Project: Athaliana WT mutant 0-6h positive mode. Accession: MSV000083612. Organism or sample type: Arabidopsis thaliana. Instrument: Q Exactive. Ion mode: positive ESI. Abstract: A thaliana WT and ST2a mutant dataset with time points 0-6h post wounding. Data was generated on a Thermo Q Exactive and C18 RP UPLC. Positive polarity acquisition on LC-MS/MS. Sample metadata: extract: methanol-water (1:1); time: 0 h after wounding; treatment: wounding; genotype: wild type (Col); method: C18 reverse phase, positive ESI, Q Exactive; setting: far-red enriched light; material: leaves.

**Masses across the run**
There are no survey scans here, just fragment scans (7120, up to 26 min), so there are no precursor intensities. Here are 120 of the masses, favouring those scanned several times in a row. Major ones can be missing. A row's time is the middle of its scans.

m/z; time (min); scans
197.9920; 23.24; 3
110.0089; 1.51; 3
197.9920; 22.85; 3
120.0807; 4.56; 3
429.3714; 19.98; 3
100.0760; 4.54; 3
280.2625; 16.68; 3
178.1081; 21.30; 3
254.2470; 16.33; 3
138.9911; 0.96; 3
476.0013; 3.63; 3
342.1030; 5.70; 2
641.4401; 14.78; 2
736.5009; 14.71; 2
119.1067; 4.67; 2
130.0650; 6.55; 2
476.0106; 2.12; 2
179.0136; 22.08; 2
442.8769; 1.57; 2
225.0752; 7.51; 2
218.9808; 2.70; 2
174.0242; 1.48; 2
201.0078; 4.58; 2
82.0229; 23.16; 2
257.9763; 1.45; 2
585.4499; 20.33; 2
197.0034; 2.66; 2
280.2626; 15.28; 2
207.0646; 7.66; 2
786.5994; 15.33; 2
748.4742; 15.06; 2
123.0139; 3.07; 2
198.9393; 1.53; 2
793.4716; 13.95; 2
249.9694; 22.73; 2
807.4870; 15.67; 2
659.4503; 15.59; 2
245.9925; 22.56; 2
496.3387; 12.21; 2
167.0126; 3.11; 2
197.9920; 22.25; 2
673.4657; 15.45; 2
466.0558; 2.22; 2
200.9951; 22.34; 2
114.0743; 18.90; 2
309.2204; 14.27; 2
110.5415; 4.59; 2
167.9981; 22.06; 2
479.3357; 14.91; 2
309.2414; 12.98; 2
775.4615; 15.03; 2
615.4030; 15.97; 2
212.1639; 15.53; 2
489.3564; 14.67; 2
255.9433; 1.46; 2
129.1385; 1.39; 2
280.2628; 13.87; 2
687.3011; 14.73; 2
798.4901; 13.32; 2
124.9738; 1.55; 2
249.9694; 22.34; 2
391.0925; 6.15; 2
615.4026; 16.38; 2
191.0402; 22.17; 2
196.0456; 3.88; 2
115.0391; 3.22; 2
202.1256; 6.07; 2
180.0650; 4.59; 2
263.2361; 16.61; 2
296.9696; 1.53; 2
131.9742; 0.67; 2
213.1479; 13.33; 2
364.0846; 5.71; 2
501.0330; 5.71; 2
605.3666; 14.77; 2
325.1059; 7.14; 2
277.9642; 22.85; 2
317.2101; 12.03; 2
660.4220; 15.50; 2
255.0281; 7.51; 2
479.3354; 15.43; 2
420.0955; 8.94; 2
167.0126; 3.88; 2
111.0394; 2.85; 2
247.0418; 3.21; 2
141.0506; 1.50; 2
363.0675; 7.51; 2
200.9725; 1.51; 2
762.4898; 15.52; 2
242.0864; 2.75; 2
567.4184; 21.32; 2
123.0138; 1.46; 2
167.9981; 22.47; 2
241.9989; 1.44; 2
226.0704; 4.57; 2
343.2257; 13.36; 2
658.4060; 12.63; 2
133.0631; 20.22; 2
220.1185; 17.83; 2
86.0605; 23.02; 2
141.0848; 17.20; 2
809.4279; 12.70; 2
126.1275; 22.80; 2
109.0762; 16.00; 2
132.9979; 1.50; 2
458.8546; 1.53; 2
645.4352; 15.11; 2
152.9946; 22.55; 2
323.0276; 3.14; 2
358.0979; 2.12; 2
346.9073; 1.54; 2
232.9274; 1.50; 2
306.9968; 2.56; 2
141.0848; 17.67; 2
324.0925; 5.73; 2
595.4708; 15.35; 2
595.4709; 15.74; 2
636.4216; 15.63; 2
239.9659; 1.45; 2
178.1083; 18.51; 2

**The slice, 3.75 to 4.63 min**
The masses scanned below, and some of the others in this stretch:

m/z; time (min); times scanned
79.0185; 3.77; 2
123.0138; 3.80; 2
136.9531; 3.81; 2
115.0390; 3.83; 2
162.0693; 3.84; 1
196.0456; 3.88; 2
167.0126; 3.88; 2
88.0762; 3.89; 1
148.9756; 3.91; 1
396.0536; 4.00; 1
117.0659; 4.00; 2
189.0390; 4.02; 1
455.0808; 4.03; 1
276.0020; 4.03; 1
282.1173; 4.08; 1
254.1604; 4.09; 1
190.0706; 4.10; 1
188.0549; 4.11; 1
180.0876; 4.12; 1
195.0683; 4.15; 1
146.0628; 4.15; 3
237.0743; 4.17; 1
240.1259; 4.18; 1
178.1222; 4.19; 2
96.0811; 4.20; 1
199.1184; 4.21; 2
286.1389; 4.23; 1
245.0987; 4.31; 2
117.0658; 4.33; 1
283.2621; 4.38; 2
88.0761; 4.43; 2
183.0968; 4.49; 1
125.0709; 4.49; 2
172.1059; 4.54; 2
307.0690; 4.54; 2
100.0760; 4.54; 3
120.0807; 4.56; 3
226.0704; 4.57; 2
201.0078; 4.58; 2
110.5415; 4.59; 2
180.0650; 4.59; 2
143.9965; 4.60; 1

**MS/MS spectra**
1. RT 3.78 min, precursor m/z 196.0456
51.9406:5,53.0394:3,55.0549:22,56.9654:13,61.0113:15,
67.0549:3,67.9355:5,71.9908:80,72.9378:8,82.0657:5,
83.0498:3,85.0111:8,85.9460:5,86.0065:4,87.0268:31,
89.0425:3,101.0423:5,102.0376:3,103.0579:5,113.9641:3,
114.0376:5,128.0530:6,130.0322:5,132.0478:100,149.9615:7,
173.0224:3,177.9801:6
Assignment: C6H14NO2S2+; most likely C6H13NO2S2 as [M+H]+. No structure assigned. Confidence 0.96.
Annotated peaks: 132.0478 C5H10NOS+ (CH4OS lost); 130.0322 C5H8NOS+; 128.0530 C6H10NS+; 114.0376 C5H8NS+; 103.0579 C5H11S+ (CH3NO2S lost); 101.0423 C5H9S+ (CH5NO2S lost); 87.0268 C4H7S+; 86.0065 C3H4NS+; 85.0111 C4H5S+; 82.0657 C5H8N+; 71.9908 C2H2NS+; 61.0113 C2H5S+; 55.0549 C4H7+

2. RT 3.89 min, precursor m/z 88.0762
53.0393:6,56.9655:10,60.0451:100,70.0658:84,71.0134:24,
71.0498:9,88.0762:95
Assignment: C4H10NO+; most likely C4H9NO as [M+H]+. No structure assigned. Confidence 0.91.
Annotated peaks: 88.0762 C4H10NO+ precursor; 71.0498 C4H7O+ (NH3 lost); 70.0658 C4H8N+ (H2O lost); 60.0451 C2H6NO+ (C2H4 lost); 53.0393 C4H5+ (H2O + NH3 lost)
Candidates for C4H9NO [M+H]+, with the chance of each: N-ethylacetamide, CCNC(C)=O: 41%; 3-methylazetidin-2-ol, CC1CNC1O: 6%; 1-methylazetidin-2-ol, CN1CCC1O: 6%; 2-methylazetidin-2-ol, CC1(O)CCN1: 4%; not listed: 43%

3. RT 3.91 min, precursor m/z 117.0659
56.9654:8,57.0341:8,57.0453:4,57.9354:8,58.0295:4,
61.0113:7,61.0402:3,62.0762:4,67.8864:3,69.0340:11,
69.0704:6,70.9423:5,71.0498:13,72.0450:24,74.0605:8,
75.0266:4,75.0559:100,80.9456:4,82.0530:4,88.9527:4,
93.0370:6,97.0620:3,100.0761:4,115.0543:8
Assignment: C4H9N2O2+; most likely C4H8N2O2 as [M+H]+. No structure assigned. Confidence 0.96.
Annotated peaks: 75.0559 C2H7N2O+ (C2H2O lost); 74.0605 C3H8NO+ (HNCO lost); 72.0450 C3H6NO+ (CH3NO lost); 58.0295 C2H4NO+ (C2H5NO lost); 57.0341 C3H5O+ (CH4N2O lost)
Candidates for C4H8N2O2 [M+H]+, with the chance of each: CC(=O)NNC(C)=O: 20%; N-Acetylglycinamide, CC(=O)NCC(N)=O: 11%; N-(formamidomethyl)acetamide, CC(=O)NCNC=O: 5%; not listed: 64%

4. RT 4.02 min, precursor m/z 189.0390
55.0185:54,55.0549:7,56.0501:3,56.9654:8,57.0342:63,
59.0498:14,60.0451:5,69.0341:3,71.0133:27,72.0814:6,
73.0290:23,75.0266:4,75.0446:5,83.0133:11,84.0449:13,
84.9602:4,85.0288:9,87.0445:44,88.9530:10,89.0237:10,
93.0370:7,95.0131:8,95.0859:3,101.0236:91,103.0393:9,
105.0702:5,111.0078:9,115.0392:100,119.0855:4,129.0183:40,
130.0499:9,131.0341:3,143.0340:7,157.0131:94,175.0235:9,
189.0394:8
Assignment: Ion formula C7H9O6+; adduct and structure open. Confidence 1.00.
Annotated peaks: 189.0394 C7H9O6+ precursor; 175.0235 C6H7O6+ (CH2 lost); 157.0131 C6H5O5+ (CH4O lost); 143.0340 C6H7O4+ (CH2O2 lost); 129.0183 C5H5O4+ (C2H4O2 lost); 115.0392 C5H7O3+ (C2H2O3 lost); 111.0078 C5H3O3+ (C2H6O3 lost); 103.0393 C4H7O3+ (C3H2O3 lost); 101.0236 C4H5O3+ (C3H4O3 lost); 95.0131 C5H3O2+ (C2H6O4 lost); 89.0237 C3H5O3+; 87.0445 C4H7O2+; 85.0288 C4H5O2+; 83.0133 C4H3O2+; 75.0446 C3H7O2+; 73.0290 C3H5O2+; 71.0133 C3H3O2+; 59.0498 C3H7O+; 57.0342 C3H5O+; 55.0549 C4H7+; 55.0185 C3H3O+

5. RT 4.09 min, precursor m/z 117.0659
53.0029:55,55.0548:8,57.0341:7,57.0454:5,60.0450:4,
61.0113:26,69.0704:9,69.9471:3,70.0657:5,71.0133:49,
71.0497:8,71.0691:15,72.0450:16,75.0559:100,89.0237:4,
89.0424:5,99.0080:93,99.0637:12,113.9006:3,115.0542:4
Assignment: C4H9N2O2+; most likely C4H8N2O2 as [M+H]+. No structure assigned. Confidence 0.94. Class: Carboxylic acids and derivatives.
Annotated peaks: 75.0559 C2H7N2O+ (C2H2O lost); 72.0450 C3H6NO+ (CH3NO lost); 71.0133 C3H3O2+ (CH6N2 lost); 57.0454 C2H5N2+ (C2H4O2 lost); 57.0341 C3H5O+ (CH4N2O lost); 53.0029 C3HO+
Candidates for C4H8N2O2 [M+H]+, with the chance of each: CC(=O)NNC(C)=O: 17%; not listed: 83%

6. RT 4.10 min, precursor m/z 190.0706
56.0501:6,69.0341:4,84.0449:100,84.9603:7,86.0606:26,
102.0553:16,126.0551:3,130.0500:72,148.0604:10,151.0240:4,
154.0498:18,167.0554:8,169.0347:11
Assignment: [M+H]+ of C7H11NO5; best candidate, uncertain: N-acetyl-dl-glutamic acid, CC(=O)NC(CCC(=O)O)C(=O)O. Confidence 0.61. Class: Carboxylic acids and derivatives.
Annotated peaks: 154.0498 C7H8NO3+ (2 H2O lost); 148.0604 C5H10NO4+ (C2H2O lost); 130.0500 C5H8NO3+ (C2H4O2 lost); 102.0553 C4H8NO2+ (C3H4O3 lost); 86.0606 C4H8NO+; 84.0449 C4H6NO+; 69.0341 C4H5O+; 56.0501 C3H6N+
Candidates for C7H11NO5 [M+H]+, with the chance of each: N-acetyl-dl-glutamic acid, CC(=O)NC(CCC(=O)O)C(=O)O: 61%; not listed: 39%

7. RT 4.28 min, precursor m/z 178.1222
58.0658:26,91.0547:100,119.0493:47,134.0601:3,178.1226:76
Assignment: Ion formula C11H16NO+; adduct and structure open. Confidence 1.00.
Annotated peaks: 178.1226 C11H16NO+ precursor; 119.0493 C8H7O+ (C3H9N lost); 91.0547 C7H7+ (C4H9NO lost); 58.0658 C3H8N+
Candidates for C11H16NO [M]+, with the chance of each: trimethyl-(2-oxo-1-phenylethyl)azanium, C[N+](C)(C)C(C=O)c1ccccc1: 9%; (4-formylphenyl)methyl-trimethylazanium, C[N+](C)(C)Cc1ccc(C=O)cc1: 9%; trimethyl(phenacyl)azanium, C[N+](C)(C)CC(=O)c1ccccc1: 7%; not listed: 75%

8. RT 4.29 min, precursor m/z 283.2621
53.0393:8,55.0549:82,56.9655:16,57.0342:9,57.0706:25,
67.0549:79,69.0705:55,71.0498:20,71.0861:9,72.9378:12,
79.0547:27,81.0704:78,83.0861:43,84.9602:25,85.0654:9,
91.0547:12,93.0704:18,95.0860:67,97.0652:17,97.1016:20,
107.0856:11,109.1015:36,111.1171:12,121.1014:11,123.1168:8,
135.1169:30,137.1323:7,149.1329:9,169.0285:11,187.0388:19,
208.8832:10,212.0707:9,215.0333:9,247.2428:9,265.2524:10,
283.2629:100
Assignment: C18H35O2+; most likely C18H34O2 as [M+H]+. No structure assigned. Confidence 0.79.
Annotated peaks: 283.2629 C18H35O2+ precursor; 265.2524 C18H33O+ (H2O lost); 247.2428 C18H31+ (2 H2O lost); 149.1329 C11H17+; 137.1323 C10H17+; 135.1169 C10H15+; 123.1168 C9H15+; 121.1014 C9H13+; 111.1171 C8H15+; 109.1015 C8H13+; 107.0856 C8H11+; 97.1016 C7H13+; 97.0652 C6H9O+; 95.0860 C7H11+; 93.0704 C7H9+; 91.0547 C7H7+; 85.0654 C5H9O+; 83.0861 C6H11+; 81.0704 C6H9+; 79.0547 C6H7+; 71.0861 C5H11+; 71.0498 C4H7O+; 69.0705 C5H9+; 67.0549 C5H7+; 57.0706 C4H9+; 57.0342 C3H5O+; 55.0549 C4H7+; 53.0393 C4H5+

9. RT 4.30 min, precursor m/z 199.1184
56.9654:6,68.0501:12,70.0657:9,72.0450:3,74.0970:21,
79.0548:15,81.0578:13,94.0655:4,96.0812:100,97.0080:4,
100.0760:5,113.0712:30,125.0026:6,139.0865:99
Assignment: C8H15N4O2+; most likely C8H14N4O2 as [M+H]+. No structure assigned. Confidence 0.95.
Annotated peaks: 139.0865 C7H11N2O+ (CH4N2O lost); 113.0712 C5H9N2O+ (C3H6N2O lost); 100.0760 C5H10NO+ (C3H5N3O lost); 96.0812 C6H10N+; 79.0548 C6H7+; 74.0970 C4H12N+; 70.0657 C4H8N+; 68.0501 C4H6N+
Candidates for C8H14N4O2 [M+H]+, with the chance of each: CC1NC(=O)NC2NC(=O)NC(C)C12: 10%; not listed: 90%

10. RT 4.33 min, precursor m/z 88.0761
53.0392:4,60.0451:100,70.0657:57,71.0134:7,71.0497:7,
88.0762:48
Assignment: C4H10NO+; most likely C4H9NO as [M+H]+. No structure assigned. Confidence 0.91.
Annotated peaks: 88.0762 C4H10NO+ precursor; 71.0497 C4H7O+ (NH3 lost); 70.0657 C4H8N+ (H2O lost); 60.0451 C2H6NO+ (C2H4 lost); 53.0392 C4H5+ (H2O + NH3 lost)
Candidates for C4H9NO [M+H]+, with the chance of each: N-ethylacetamide, CCNC(C)=O: 41%; 3-methylazetidin-2-ol, CC1CNC1O: 6%; 1-methylazetidin-2-ol, CN1CCC1O: 6%; 2-methylazetidin-2-ol, CC1(O)CCN1: 4%; not listed: 43%

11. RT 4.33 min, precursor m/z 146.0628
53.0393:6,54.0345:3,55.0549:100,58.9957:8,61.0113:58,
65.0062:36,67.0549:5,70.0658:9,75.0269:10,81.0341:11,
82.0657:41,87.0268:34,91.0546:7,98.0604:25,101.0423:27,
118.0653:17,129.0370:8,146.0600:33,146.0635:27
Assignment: Ion formula C6H12NOS+; adduct and structure open. Confidence 1.00. Class: Sulfoxides.
Annotated peaks: 146.0635 C6H12NOS+ precursor; 129.0370 C6H9OS+ (NH3 lost); 101.0423 C5H9S+ (CH3NO lost); 98.0604 C5H8NO+ (CH4S lost); 87.0268 C4H7S+ (C2H5NO lost); 82.0657 C5H8N+ (CH4OS lost); 81.0341 C5H5O+; 75.0269 C3H7S+ (C3H5NO lost); 70.0658 C4H8N+ (C2H4OS lost); 67.0549 C5H7+ (CH5NOS lost); 65.0062 CH5OS+ (C5H7N lost); 61.0113 C2H5S+ (C4H7NO lost); 58.9957 C2H3S+ (C4H9NO lost); 55.0549 C4H7+ (C2H5NOS lost); 53.0393 C4H5+ (C2H7NOS lost)

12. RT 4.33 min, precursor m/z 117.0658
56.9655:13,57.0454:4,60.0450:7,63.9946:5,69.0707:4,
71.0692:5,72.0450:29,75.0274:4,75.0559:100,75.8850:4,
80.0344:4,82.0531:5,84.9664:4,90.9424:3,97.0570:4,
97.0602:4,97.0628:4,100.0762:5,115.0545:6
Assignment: C4H9N2O2+; most likely C4H8N2O2 as [M+H]+. No structure assigned. Confidence 0.93. Class: Carboxylic acids and derivatives. This scan alone may not settle the call.
Annotated peaks: 75.0559 C2H7N2O+ (C2H2O lost); 72.0450 C3H6NO+ (CH3NO lost); 60.0450 C2H6NO+ (C2H3NO lost); 57.0454 C2H5N2+ (C2H4O2 lost)
Candidates for C4H8N2O2 [M+H]+, with the chance of each: CC(=O)NNC(C)=O: 32%; N-Acetylglycinamide, CC(=O)NCC(N)=O: 15%; not listed: 53%

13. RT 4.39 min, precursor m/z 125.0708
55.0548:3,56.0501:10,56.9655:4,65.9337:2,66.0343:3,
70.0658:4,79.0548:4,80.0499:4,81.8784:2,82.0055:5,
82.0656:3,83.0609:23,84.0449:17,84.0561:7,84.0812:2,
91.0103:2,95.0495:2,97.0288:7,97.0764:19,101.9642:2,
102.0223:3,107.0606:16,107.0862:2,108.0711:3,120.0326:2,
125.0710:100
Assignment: Ion formula C6H9N2O+; adduct and structure open. Confidence 0.94.
Annotated peaks: 125.0710 C6H9N2O+ precursor; 107.0606 C6H7N2+ (H2O lost); 97.0764 C5H9N2+ (CO lost); 84.0449 C4H6NO+ (C2H3N lost); 83.0609 C4H7N2+ (C2H2O lost); 82.0656 C5H8N+ (HNCO lost); 80.0499 C5H6N+ (CH3NO lost); 70.0658 C4H8N+ (C2HNO lost); 66.0343 C4H4N+ (C2H5NO lost); 56.0501 C3H6N+ (C3H3NO lost); 55.0548 C4H7+ (C2H2N2O lost)

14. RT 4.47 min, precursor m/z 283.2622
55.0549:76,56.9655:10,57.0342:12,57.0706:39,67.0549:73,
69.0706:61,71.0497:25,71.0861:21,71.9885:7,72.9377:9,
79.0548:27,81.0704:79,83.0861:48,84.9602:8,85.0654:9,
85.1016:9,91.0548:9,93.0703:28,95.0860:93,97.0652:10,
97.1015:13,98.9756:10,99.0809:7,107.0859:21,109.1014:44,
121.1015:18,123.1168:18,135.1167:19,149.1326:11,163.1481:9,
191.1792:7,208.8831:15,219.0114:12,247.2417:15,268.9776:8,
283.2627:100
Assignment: C18H35O2+; most likely C18H34O2 as [M+H]+. No structure assigned. Confidence 0.80.
Annotated peaks: 283.2627 C18H35O2+ precursor; 149.1326 C11H17+; 135.1167 C10H15+; 123.1168 C9H15+; 121.1015 C9H13+; 109.1014 C8H13+; 107.0859 C8H11+; 99.0809 C6H11O+; 97.1015 C7H13+; 97.0652 C6H9O+; 95.0860 C7H11+; 93.0703 C7H9+; 91.0548 C7H7+; 85.1016 C6H13+; 85.0654 C5H9O+; 83.0861 C6H11+; 81.0704 C6H9+; 79.0548 C6H7+; 71.0861 C5H11+; 71.0497 C4H7O+; 69.0706 C5H9+; 67.0549 C5H7+; 57.0706 C4H9+; 57.0342 C3H5O+; 55.0549 C4H7+

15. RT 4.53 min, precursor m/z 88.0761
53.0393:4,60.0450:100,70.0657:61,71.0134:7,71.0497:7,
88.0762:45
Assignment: C4H10NO+; most likely C4H9NO as [M+H]+. No structure assigned. Confidence 0.91.
Annotated peaks: 88.0762 C4H10NO+ precursor; 71.0497 C4H7O+ (NH3 lost); 70.0657 C4H8N+ (H2O lost); 60.0450 C2H6NO+ (C2H4 lost); 53.0393 C4H5+ (H2O + NH3 lost)
Candidates for C4H9NO [M+H]+, with the chance of each: N-ethylacetamide, CCNC(C)=O: 41%; 3-methylazetidin-2-ol, CC1CNC1O: 6%; 1-methylazetidin-2-ol, CN1CCC1O: 6%; 2-methylazetidin-2-ol, CC1(O)CCN1: 4%; not listed: 43%

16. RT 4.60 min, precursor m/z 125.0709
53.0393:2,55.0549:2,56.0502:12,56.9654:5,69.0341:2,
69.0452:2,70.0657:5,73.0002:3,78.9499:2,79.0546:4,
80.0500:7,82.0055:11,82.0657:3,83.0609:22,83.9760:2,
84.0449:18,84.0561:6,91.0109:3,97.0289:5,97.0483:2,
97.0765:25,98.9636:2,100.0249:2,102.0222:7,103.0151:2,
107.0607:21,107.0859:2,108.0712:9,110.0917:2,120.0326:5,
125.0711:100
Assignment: Ion formula C6H9N2O+; adduct and structure open. Confidence 0.94.
Annotated peaks: 125.0711 C6H9N2O+ precursor; 107.0607 C6H7N2+ (H2O lost); 97.0765 C5H9N2+ (CO lost); 84.0449 C4H6NO+ (C2H3N lost); 83.0609 C4H7N2+ (C2H2O lost); 82.0657 C5H8N+ (HNCO lost); 80.0500 C5H6N+ (CH3NO lost); 70.0657 C4H8N+ (C2HNO lost); 69.0452 C3H5N2+ (C3H4O lost); 69.0341 C4H5O+ (C2H4N2 lost); 56.0502 C3H6N+ (C3H3NO lost); 55.0549 C4H7+ (C2H2N2O lost); 53.0393 C4H5+ (C2H4N2O lost)

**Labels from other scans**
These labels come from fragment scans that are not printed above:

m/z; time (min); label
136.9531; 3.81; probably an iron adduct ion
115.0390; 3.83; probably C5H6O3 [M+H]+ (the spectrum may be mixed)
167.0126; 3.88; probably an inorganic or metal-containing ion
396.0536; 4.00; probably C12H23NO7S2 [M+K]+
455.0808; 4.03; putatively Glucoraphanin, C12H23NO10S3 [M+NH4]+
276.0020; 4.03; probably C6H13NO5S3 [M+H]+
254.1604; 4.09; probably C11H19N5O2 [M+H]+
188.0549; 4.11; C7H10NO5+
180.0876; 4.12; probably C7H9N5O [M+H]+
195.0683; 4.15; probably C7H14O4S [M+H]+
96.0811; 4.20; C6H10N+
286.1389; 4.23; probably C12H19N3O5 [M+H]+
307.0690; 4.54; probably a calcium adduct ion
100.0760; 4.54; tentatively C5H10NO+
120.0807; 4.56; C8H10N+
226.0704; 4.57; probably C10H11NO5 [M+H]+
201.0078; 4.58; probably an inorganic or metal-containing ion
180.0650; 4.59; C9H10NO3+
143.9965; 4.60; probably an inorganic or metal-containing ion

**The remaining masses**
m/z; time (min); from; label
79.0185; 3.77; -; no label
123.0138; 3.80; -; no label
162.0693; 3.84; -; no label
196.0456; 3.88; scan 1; probably C6H13NO2S2 [M+H]+
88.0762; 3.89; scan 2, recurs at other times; probably C4H9NO [M+H]+ (perhaps background, or a peak's tail)
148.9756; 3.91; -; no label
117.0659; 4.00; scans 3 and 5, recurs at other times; probably C4H8N2O2 [M+H]+ (perhaps background, or a peak's tail)
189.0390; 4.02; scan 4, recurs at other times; C7H9O6+ (perhaps background, or a peak's tail)
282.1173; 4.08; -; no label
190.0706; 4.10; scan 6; tentatively N-acetyl-dl-glutamic acid, C7H11NO5 [M+H]+
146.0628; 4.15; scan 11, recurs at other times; C6H12NOS+ (perhaps background, or a peak's tail)
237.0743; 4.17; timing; probably [M+K]+ of the molecule that gives 199.1184 (C8H14N4O2)
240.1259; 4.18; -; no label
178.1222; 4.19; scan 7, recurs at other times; C11H16NO+ (perhaps background, or a peak's tail)
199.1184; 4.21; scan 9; probably C8H14N4O2 [M+H]+
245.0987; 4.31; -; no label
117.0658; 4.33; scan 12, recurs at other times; probably C4H8N2O2 [M+H]+ (perhaps background, or a peak's tail)
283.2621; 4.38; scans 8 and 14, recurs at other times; probably C18H34O2 [M+H]+ (perhaps background, or a peak's tail)
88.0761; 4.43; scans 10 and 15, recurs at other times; probably C4H9NO [M+H]+ (perhaps background, or a peak's tail)
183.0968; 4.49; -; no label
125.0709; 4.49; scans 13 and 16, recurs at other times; C6H9N2O+ (perhaps background, or a peak's tail)
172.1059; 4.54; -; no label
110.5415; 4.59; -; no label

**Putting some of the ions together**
- At 4.21 min, 2 masses probably come from one molecule, C8H14N4O2: 199.1184 [M+H]+ and 237.0743 [M+K]+.